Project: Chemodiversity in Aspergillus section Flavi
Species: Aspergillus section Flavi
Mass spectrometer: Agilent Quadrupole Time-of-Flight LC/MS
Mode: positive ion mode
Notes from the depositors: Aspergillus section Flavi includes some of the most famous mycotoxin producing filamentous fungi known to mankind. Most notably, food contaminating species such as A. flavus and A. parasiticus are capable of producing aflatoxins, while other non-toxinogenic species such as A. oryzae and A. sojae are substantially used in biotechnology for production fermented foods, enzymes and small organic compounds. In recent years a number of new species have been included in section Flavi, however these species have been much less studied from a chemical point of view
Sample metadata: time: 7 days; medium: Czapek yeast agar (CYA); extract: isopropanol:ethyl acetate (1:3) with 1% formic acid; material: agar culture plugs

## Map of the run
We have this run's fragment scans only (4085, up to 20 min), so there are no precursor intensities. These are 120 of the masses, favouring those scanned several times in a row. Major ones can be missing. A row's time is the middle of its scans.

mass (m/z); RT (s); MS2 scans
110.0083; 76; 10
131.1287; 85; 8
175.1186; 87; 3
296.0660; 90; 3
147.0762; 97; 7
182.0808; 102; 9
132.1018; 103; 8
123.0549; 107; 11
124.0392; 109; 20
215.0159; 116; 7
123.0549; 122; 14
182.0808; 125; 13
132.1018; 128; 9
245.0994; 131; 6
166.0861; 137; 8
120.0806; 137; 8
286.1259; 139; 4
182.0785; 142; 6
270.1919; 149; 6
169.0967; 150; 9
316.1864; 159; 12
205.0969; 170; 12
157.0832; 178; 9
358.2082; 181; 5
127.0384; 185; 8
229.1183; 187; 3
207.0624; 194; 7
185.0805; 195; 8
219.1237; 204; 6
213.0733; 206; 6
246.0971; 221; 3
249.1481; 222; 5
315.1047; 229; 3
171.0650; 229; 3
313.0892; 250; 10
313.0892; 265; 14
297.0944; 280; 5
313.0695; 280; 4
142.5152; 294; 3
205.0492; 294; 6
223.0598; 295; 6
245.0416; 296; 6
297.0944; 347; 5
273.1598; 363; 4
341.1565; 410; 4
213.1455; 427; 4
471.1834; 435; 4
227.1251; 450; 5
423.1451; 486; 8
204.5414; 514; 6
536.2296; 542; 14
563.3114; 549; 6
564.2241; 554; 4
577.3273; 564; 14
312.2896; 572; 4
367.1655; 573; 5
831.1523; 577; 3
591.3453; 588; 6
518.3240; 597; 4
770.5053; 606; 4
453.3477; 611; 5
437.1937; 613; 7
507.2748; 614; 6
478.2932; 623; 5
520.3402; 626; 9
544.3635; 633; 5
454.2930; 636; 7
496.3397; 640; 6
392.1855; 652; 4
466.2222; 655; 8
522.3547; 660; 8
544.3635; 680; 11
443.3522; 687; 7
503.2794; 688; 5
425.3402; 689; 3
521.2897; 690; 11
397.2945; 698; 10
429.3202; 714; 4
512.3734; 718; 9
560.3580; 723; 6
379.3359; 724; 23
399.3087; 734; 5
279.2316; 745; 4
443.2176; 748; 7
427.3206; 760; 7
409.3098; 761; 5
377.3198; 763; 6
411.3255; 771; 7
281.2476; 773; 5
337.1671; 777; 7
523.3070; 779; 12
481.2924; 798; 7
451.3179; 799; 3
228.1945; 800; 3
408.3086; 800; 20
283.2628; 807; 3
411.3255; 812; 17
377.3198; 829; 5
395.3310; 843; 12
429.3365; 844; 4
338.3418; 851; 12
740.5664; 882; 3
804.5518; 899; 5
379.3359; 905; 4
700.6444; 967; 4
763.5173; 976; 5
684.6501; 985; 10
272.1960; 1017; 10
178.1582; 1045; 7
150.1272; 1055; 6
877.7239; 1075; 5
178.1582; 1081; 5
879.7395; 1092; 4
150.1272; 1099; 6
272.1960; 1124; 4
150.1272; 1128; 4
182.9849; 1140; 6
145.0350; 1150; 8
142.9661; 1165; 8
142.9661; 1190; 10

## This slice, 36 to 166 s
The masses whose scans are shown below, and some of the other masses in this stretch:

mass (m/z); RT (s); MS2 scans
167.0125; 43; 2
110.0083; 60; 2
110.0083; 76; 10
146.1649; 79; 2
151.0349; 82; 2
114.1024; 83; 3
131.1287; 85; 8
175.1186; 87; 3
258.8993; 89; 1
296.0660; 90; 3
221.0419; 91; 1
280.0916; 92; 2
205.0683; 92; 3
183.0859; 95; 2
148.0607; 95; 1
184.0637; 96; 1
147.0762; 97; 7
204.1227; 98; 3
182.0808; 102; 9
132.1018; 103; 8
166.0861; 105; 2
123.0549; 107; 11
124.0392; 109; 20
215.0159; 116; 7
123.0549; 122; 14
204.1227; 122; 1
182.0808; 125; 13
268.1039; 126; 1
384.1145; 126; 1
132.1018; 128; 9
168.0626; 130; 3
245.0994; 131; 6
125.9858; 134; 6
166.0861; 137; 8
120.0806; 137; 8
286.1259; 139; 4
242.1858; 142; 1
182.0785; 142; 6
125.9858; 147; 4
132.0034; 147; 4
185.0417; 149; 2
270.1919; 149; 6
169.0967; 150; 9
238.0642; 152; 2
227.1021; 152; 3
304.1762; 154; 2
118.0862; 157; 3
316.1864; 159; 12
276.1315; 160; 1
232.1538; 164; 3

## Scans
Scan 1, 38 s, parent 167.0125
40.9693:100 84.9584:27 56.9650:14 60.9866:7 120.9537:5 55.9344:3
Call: Likely inorganic or metal-containing ion. (p = 0.80)

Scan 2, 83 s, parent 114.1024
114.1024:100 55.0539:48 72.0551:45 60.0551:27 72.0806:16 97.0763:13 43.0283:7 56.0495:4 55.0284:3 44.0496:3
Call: Composition C5H12N3+; not identified further. (p = 1.00). Likely class: Organonitrogen compounds.
Assigned peaks:
- 44.0496 = C2H6N+ (loss of C3H6N2)
- 55.0284 = C2H3N2+ (loss of C3H9N)
- 55.0539 = C4H7+ (loss of CH5N3)
- 56.0495 = C3H6N+ (loss of C2H6N2)
- 72.0806 = C4H10N+ (loss of CH2N2)
- 97.0763 = C5H9N2+ (loss of NH3)
- 114.1024 = precursor

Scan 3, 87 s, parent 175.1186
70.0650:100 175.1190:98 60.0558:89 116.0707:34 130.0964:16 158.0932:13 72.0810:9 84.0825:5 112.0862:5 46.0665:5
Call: Level 2: Arginine | C6H14N4O2 | [M+H]+ | N=C(N)NCCCC(N)C(=O)O.
Assigned peaks:
- 70.0650 = C4H8N+
- 72.0810 = C4H10N+
- 112.0862 = C5H10N3+ (loss of CH5NO2)
- 116.0707 = C5H10NO2+ (*CCCC(N)C(=O)O)
- 130.0964 = C5H12N3O+ (loss of CH3NO)
- 175.1190 = precursor

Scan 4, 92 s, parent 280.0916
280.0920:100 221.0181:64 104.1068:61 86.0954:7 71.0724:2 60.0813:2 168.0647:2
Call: [M+Na]+ of C8H20NO6P: Glycero-3-phosphocholine, C[N+](C)(C)CCOP(=O)([O-])OCC(O)CO. (p = 0.98).
Assigned peaks:
- 86.0954 = C5H12N+
- 104.1068 = C5H14NO+ choline
- 221.0181 = C5H11NaO6P+ (*CCOP(=O)([O-])OCC(O)CO)
- 280.0920 = precursor
Possible structures for C8H20NO6P [M+Na]+ (probability):
- Glycero-3-phosphocholine, C[N+](C)(C)CCOP(=O)([O-])OCC(O)CO (0.98)
- other (0.02)

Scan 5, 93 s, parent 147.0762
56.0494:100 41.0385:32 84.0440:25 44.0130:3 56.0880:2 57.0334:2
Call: C5H10N2O3, [M+H]+: Glutamine or an isomer (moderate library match). N=C(O)CCC(N)C(=O)O.
Assigned peaks:
- 41.0385 = C3H5+
- 44.0130 = CH2NO+
- 56.0494 = C3H6N+ (loss of C2H5NO3)
- 57.0334 = C3H5O+ (loss of C2H6N2O2)
- 84.0440 = C4H6NO+ (loss of CH5NO2)

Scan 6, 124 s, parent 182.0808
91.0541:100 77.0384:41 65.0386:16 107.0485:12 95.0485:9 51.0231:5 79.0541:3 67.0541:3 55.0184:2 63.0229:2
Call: Composition C9H12NO3+; not identified further. (p = 1.00).
Assigned peaks:
- 51.0231 = C4H3+
- 65.0386 = C5H5+
- 77.0384 = C6H5+
- 91.0541 = C7H7+ (loss of C2H5NO3)
- 95.0485 = C6H7O+ (loss of C3H5NO2)
- 107.0485 = C7H7O+ (loss of C2H5NO2)

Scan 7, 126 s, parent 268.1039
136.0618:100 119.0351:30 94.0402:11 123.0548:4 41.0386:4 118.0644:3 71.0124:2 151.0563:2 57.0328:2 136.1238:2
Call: C10H13N5O4, seen as [M+H]+. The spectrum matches Adenosine, Nc1ncnc2c1ncn2C1OC(CO)C(O)C1O (MSI level 2).
Assigned peaks:
- 57.0328 = C3H5O+
- 94.0402 = C4H4N3+
- 119.0351 = C5H3N4+
- 136.0618 = C5H6N5+ protonated adenine

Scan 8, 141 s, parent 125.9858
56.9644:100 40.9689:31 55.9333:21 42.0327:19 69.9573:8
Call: Likely inorganic or metal-containing ion. (p = 0.80)

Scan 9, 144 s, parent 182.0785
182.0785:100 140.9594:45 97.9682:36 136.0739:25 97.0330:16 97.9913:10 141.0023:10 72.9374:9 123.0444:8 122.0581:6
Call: Tentative composition C7H13NNaO3+. This scan alone may not settle the call.

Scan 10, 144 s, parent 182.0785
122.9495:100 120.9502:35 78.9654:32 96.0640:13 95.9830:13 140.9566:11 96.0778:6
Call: Tentative composition C7H13NNaO3+. This scan alone may not settle the call. Some main peaks are unassigned, so the spectrum may be mixed.

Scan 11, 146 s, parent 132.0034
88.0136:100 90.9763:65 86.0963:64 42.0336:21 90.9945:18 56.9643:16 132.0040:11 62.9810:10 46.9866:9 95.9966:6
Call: Probably not a sample metabolite as such: salt cluster ion, C3H4NO2Na2+. This scan alone may not settle the call. (p = 0.94)

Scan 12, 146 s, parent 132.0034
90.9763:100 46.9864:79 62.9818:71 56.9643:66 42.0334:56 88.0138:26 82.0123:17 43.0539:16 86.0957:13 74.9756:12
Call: Likely inorganic or metal-containing ion. (p = 0.80)

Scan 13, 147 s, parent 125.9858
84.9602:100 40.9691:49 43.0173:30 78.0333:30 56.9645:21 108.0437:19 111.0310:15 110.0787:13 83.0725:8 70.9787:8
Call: Likely inorganic or metal-containing ion. This scan alone may not settle the call. (p = 0.78)

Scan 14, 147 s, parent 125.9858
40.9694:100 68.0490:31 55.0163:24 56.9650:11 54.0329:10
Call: Likely inorganic or metal-containing ion. (p = 0.80)

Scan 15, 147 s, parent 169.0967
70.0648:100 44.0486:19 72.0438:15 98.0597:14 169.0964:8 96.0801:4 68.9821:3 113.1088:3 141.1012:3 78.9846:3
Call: Tentatively Cyclo(-Ala-Pro), CC1N=C(O)C2CCCN2C1=O (C8H12N2O2, [M+H]+). (p = 0.67).
Assigned peaks:
- 44.0486 = C2H6N+
- 70.0648 = C4H8N+ (loss of C4H5NO2)
- 72.0438 = C3H6NO+ (loss of C5H7NO)
- 98.0597 = C5H8NO+ (loss of C3H5NO)
- 169.0964 = precursor
Possible structures for C8H12N2O2 [M+H]+ (probability):
- Cyclo(-Ala-Pro), CC1N=C(O)C2CCCN2C1=O (0.67)
- other (0.33)

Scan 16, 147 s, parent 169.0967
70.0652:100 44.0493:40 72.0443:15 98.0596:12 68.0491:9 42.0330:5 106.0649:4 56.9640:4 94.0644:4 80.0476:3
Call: Tentatively Cyclo(-Ala-Pro), CC1N=C(O)C2CCCN2C1=O (C8H12N2O2, [M+H]+). (p = 0.65).
Assigned peaks:
- 42.0330 = C2H4N+
- 44.0493 = C2H6N+
- 68.0491 = C4H6N+
- 70.0652 = C4H8N+ (loss of C4H5NO2)
- 72.0443 = C3H6NO+ (loss of C5H7NO)
- 98.0596 = C5H8NO+ (loss of C3H5NO)
- 106.0649 = C7H8N+ (loss of CH5NO2)
Possible structures for C8H12N2O2 [M+H]+ (probability):
- Cyclo(-Ala-Pro), CC1N=C(O)C2CCCN2C1=O (0.65)
- other (0.35)

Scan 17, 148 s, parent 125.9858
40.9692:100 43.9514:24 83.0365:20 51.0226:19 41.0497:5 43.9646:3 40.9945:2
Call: Likely inorganic or metal-containing ion. This scan alone may not settle the call. (p = 0.78)

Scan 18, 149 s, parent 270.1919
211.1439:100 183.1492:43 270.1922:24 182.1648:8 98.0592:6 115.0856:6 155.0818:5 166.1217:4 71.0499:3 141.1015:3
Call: Ion C12H24N5O2+, likely [M+H]+ of C12H23N5O2; structure open. (p = 0.96).
Assigned peaks:
- 98.0592 = C5H8NO+
- 115.0856 = C5H11N2O+
- 155.0818 = C7H11N2O2+
- 182.1648 = C10H20N3+ (loss of C2H4N2O2)
- 183.1492 = C10H19N2O+ (loss of C2H5N3O)
- 211.1439 = C11H19N2O2+ (loss of CH5N3)
- 270.1922 = precursor
Possible structures for C12H23N5O2 [M+H]+ (probability):
- cyclo(L-Leu-Arg), CC(C)CC1NC(=O)C(CCCNC(=N)N)NC1=O (0.44)
- CCC(C)C1NC(=O)C(CCCNC(=N)N)NC1=O (in silico) (0.07)
- other (0.49)

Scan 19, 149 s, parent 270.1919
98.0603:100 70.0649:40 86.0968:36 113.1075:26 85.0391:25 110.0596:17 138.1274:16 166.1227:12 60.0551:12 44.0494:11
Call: [M+H]+ of C12H23N5O2; a weak lead is cyclo(L-Leu-Arg), CC(C)CC1NC(=O)C(CCCNC(=N)N)NC1=O or something close to it. This scan alone may not settle the call. (p = 0.51).
Assigned peaks:
- 44.0494 = C2H6N+
- 70.0649 = C4H8N+
- 85.0391 = C3H5N2O+
- 86.0968 = C5H12N+
- 98.0603 = C5H8NO+
- 110.0596 = C6H8NO+
- 113.1075 = C6H13N2+
- 138.1274 = C9H16N+
- 166.1227 = C10H16NO+
Possible structures for C12H23N5O2 [M+H]+ (probability):
- cyclo(L-Leu-Arg), CC(C)CC1NC(=O)C(CCCNC(=N)N)NC1=O (0.39)
- CCC(C)C1NC(=O)C(CCCNC(=N)N)NC1=O (in silico) (0.06)
- other (0.55)

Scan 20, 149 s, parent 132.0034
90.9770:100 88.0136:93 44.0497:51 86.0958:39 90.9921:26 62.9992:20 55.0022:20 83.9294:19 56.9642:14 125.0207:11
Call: Probably not a sample metabolite as such: salt cluster ion, C3H4NO2Na2+. This scan alone may not settle the call. (p = 0.95)

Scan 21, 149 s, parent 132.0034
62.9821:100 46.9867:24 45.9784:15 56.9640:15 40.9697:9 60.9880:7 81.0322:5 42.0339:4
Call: Likely inorganic or metal-containing ion. (p = 0.80)

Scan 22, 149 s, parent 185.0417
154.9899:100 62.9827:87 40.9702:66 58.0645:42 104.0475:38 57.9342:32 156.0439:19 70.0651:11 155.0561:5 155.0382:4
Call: Formula: undetermined. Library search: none.

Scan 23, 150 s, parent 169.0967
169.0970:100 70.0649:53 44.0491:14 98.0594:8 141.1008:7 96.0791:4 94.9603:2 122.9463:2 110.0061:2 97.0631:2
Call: Tentatively Cyclo(-Ala-Pro), CC1N=C(O)C2CCCN2C1=O (C8H12N2O2, [M+H]+). This scan alone may not settle the call. (p = 0.61).
Assigned peaks:
- 44.0491 = C2H6N+
- 70.0649 = C4H8N+ (loss of C4H5NO2)
- 98.0594 = C5H8NO+ (loss of C3H5NO)
- 169.0970 = precursor
Possible structures for C8H12N2O2 [M+H]+ (probability):
- Cyclo(-Ala-Pro), CC1N=C(O)C2CCCN2C1=O (0.61)
- other (0.39)

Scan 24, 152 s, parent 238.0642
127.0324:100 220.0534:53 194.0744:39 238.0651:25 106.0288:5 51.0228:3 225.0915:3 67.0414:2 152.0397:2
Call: Ion C10H12N3O2S+, likely [M+H]+ of C10H11N3O2S; structure open. (p = 0.80).
Assigned peaks:
- 106.0288 = C6H4NO+
- 127.0324 = C5H7N2S+
- 194.0744 = C9H12N3S+ (loss of CO2)
- 220.0534 = C10H10N3OS+ (loss of H2O)
- 238.0651 = precursor

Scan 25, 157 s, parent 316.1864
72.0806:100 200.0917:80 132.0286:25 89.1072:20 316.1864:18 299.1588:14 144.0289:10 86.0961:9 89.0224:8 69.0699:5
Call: Composition C14H26N3O5+; not identified further. (p = 1.00).
Assigned peaks:
- 69.0699 = C5H9+
- 72.0806 = C4H10N+
- 86.0961 = C5H12N+
- 89.0224 = C3H5O3+
- 89.1072 = C4H13N2+
- 132.0286 = C4H6NO4+
- 144.0289 = C5H6NO4+
- 200.0917 = C9H14NO4+
- 299.1588 = C14H23N2O5+ (loss of NH3)
- 316.1864 = precursor

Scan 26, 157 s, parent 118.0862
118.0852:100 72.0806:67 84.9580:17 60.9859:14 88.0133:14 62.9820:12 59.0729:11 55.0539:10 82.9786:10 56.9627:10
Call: Composition C5H12NO2+; not identified further. (p = 1.00).
Assigned peaks:
- 55.0539 = C4H7+ (loss of CH5NO2)
- 72.0806 = C4H10N+ (loss of CH2O2)
- 118.0852 = precursor

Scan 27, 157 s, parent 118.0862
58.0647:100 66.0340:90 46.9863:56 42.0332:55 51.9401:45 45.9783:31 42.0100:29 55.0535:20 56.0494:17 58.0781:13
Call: Composition C5H12NO2+; not identified further. (p = 0.98).
Assigned peaks:
- 42.0332 = C2H4N+ (loss of C3H8O2)
- 55.0535 = C4H7+ (loss of CH5NO2)
- 56.0494 = C3H6N+ (loss of C2H6O2)
- 58.0647 = C3H8N+ (loss of C2H4O2)
- 66.0340 = C4H4N+

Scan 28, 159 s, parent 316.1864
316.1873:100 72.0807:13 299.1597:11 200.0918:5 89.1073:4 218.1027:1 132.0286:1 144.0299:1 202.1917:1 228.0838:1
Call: Ion C14H26N3O5+, likely [M+H]+ of C14H25N3O5; structure open. (p = 0.97).
Assigned peaks:
- 72.0807 = C4H10N+
- 89.1073 = C4H13N2+
- 132.0286 = C4H6NO4+
- 200.0918 = C9H14NO4+
- 202.1917 = C10H24N3O+
- 218.1027 = C9H16NO5+ (loss of C5H10N2)
- 299.1597 = C14H23N2O5+ (loss of NH3)
- 316.1873 = precursor
Possible structures for C14H25N3O5 [M+H]+ (probability):
- CC(C)CC(NC(=O)C1OC1C(=O)O)C(=O)NCCCCN (0.37)
- CCC(C)C(NC(=O)C1OC1C(=O)O)C(=O)NCCCCN (0.11)
- other (0.52)

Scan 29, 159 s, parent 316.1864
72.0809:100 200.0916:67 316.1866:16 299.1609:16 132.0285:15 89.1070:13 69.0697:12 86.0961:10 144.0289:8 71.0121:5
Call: Composition C14H26N3O5+; not identified further. (p = 1.00).
Assigned peaks:
- 69.0697 = C5H9+
- 71.0121 = C3H3O2+
- 72.0809 = C4H10N+
- 86.0961 = C5H12N+
- 89.1070 = C4H13N2+
- 132.0285 = C4H6NO4+
- 144.0289 = C5H6NO4+
- 200.0916 = C9H14NO4+
- 316.1866 = precursor

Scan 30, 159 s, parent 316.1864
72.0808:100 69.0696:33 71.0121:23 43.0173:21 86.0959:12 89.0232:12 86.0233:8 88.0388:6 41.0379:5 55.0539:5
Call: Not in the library, but it fragments like a known compound (CC(C)CCNC(=O)C(CC(C)C)NC(=O)C1OC1C(=O)O) offset by +0.9952 = +N -CH. (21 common, 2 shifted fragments) So [M+H]+ of C14H25N3O5. The scaffold is a hypothesis.
Assigned peaks:
- 41.0379 = C3H5+
- 43.0173 = C2H3O+
- 69.0696 = C5H9+
- 71.0121 = C3H3O2+
- 72.0808 = C4H10N+
- 86.0233 = C3H4NO2+
- 86.0959 = C5H12N+
- 88.0388 = C3H6NO2+
- 89.0232 = C3H5O3+

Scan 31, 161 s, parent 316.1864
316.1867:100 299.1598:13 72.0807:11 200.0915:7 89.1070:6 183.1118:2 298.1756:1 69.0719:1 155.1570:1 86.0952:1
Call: Ion C14H26N3O5+, likely [M+H]+ of C14H25N3O5; structure open. (p = 0.97).
Assigned peaks:
- 72.0807 = C4H10N+
- 89.1070 = C4H13N2+
- 183.1118 = C9H15N2O2+
- 200.0915 = C9H14NO4+
- 298.1756 = C14H24N3O4+ (loss of H2O)
- 299.1598 = C14H23N2O5+ (loss of NH3)
- 316.1867 = precursor
Possible structures for C14H25N3O5 [M+H]+ (probability):
- CC(C)CC(NC(=O)C1OC1C(=O)O)C(=O)NCCCCN (0.37)
- CCC(C)C(NC(=O)C1OC1C(=O)O)C(=O)NCCCCN (0.11)
- other (0.52)

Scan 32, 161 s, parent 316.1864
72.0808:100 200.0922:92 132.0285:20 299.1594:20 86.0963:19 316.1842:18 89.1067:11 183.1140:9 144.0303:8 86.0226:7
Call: Ion C14H26N3O5+, likely [M+H]+ of C14H25N3O5; structure open. (p = 0.98).
Assigned peaks:
- 72.0808 = C4H10N+
- 86.0226 = C3H4NO2+
- 86.0963 = C5H12N+
- 89.1067 = C4H13N2+
- 132.0285 = C4H6NO4+
- 200.0922 = C9H14NO4+
- 299.1594 = C14H23N2O5+ (loss of NH3)
- 316.1842 = precursor
Possible structures for C14H25N3O5 [M+H]+ (probability):
- CC(C)CC(NC(=O)C1OC1C(=O)O)C(=O)NCCCCN (0.37)
- CCC(C)C(NC(=O)C1OC1C(=O)O)C(=O)NCCCCN (0.11)
- other (0.52)

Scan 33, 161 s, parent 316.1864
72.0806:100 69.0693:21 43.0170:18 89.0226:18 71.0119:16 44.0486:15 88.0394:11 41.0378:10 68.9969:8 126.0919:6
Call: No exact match. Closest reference: a known compound, CC(C)CCNC(=O)C(CC(C)C)NC(=O)C1OC1C(=O)O ([M+H]+ 315.1914), shifted by +0.9952 (+N -CH). (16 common, 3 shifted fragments) That gives C14H25N3O5 ([M+H]+). The scaffold is a hypothesis.
Assigned peaks:
- 41.0378 = C3H5+
- 43.0170 = C2H3O+
- 44.0486 = C2H6N+
- 68.9969 = C3HO2+
- 69.0693 = C5H9+
- 71.0119 = C3H3O2+
- 72.0806 = C4H10N+
- 88.0394 = C3H6NO2+
- 89.0226 = C3H5O3+

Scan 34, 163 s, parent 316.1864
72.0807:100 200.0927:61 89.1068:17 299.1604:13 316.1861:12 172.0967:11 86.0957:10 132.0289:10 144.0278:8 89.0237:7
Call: Ion C14H26N3O5+, likely [M+H]+ of C14H25N3O5; structure open. (p = 0.99).
Assigned peaks:
- 72.0807 = C4H10N+
- 86.0957 = C5H12N+
- 89.0237 = C3H5O3+
- 89.1068 = C4H13N2+
- 132.0289 = C4H6NO4+
- 172.0967 = C8H14NO3+
- 299.1604 = C14H23N2O5+ (loss of NH3)
- 316.1861 = precursor
Possible structures for C14H25N3O5 [M+H]+ (probability):
- CC(C)CC(NC(=O)C1OC1C(=O)O)C(=O)NCCCCN (0.37)
- CCC(C)C(NC(=O)C1OC1C(=O)O)C(=O)NCCCCN (0.11)
- other (0.52)

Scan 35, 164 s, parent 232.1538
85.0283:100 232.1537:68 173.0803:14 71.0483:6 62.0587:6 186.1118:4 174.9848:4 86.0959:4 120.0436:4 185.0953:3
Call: Level 3: CAR 4:0 | C11H21NO4 | [M+H]+.
Assigned peaks:
- 71.0483 = C4H7O+
- 85.0283 = C4H5O2+
- 173.0803 = C8H13O4+ (loss of C3H9N)
- 186.1118 = C9H16NO3+ (loss of C2H6O)
- 232.1537 = precursor

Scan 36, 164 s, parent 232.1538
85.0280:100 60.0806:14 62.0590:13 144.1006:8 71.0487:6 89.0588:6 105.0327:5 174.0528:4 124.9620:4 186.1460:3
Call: Composition C11H22NO4+; not identified further. (p = 1.00).
Assigned peaks:
- 60.0806 = C3H10N+
- 62.0590 = C2H8NO+
- 71.0487 = C4H7O+
- 85.0280 = C4H5O2+
- 89.0588 = C4H9O2+
- 105.0327 = C7H5O+
- 144.1006 = C7H14NO2+ (loss of C4H8O2)

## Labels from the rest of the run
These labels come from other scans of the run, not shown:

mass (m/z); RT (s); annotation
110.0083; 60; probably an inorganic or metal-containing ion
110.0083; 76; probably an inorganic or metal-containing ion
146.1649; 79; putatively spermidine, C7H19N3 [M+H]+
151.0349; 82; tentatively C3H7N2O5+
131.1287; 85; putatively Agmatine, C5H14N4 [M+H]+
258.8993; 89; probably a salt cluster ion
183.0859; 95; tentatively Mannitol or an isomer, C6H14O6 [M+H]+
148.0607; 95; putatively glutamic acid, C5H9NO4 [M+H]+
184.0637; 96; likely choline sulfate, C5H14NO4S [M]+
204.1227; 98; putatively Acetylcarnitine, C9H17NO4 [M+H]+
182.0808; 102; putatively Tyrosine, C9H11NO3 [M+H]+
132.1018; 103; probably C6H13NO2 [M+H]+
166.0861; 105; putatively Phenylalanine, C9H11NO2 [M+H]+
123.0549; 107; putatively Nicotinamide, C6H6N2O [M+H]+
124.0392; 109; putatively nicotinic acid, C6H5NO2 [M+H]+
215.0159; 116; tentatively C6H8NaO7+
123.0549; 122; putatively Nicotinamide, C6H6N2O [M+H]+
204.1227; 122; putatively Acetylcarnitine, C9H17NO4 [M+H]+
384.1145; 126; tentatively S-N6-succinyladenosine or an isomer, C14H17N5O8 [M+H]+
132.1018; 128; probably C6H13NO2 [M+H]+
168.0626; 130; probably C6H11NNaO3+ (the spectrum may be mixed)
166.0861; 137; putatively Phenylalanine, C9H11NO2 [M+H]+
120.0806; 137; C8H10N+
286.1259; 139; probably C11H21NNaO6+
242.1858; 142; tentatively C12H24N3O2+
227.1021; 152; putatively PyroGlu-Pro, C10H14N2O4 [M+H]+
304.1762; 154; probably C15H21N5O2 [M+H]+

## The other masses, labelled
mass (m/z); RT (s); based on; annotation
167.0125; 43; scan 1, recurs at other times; probably an inorganic or metal-containing ion (perhaps background, or a peak's tail)
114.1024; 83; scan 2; C5H12N3+
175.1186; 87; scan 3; putatively Arginine, C6H14N4O2 [M+H]+
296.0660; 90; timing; probably [M+K]+ of the molecule that gives 280.0916 (Glycero-3-phosphocholine)
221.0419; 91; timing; probably [M+K]+ of the molecule that gives 183.0859 (tentatively Mannitol or an isomer)
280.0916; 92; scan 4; Glycero-3-phosphocholine, C8H20NO6P [M+Na]+
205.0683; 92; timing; probably [M+Na]+ of the molecule that gives 183.0859 (tentatively Mannitol or an isomer)
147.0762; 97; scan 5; tentatively Glutamine or an isomer, C5H10N2O3 [M+H]+
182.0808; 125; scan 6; C9H12NO3+
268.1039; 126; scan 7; putatively Adenosine, C10H13N5O4 [M+H]+
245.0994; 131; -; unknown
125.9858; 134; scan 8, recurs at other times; probably an inorganic or metal-containing ion (perhaps background, or a peak's tail)
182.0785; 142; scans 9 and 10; tentatively C7H13NNaO3+
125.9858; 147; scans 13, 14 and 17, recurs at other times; probably an inorganic or metal-containing ion (perhaps background, or a peak's tail)
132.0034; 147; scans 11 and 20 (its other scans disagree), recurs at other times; probably a salt cluster ion (perhaps background, or a peak's tail)
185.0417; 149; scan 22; unknown
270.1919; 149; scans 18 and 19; tentatively cyclo(L-Leu-Arg) or an isomer, C12H23N5O2 [M+H]+
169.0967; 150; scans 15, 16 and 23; tentatively Cyclo(-Ala-Pro), C8H12N2O2 [M+H]+
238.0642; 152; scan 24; probably C10H11N3O2S [M+H]+
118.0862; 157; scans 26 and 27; C5H12NO2+
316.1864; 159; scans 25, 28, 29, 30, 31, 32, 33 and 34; probably C14H25N3O5 [M+H]+
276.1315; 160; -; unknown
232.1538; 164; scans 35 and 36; CAR 4:0, C11H21NO4 [M+H]+

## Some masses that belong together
- At 92 s, 2 masses probably come from one molecule, Glycero-3-phosphocholine (C8H20NO6P): 280.0916 [M+Na]+ and 296.0660 [M+K]+.
- At 95 s, 3 masses probably come from one molecule, tentatively Mannitol or an isomer (C6H14O6): 183.0859 [M+H]+, 205.0683 [M+Na]+ and 221.0419 [M+K]+.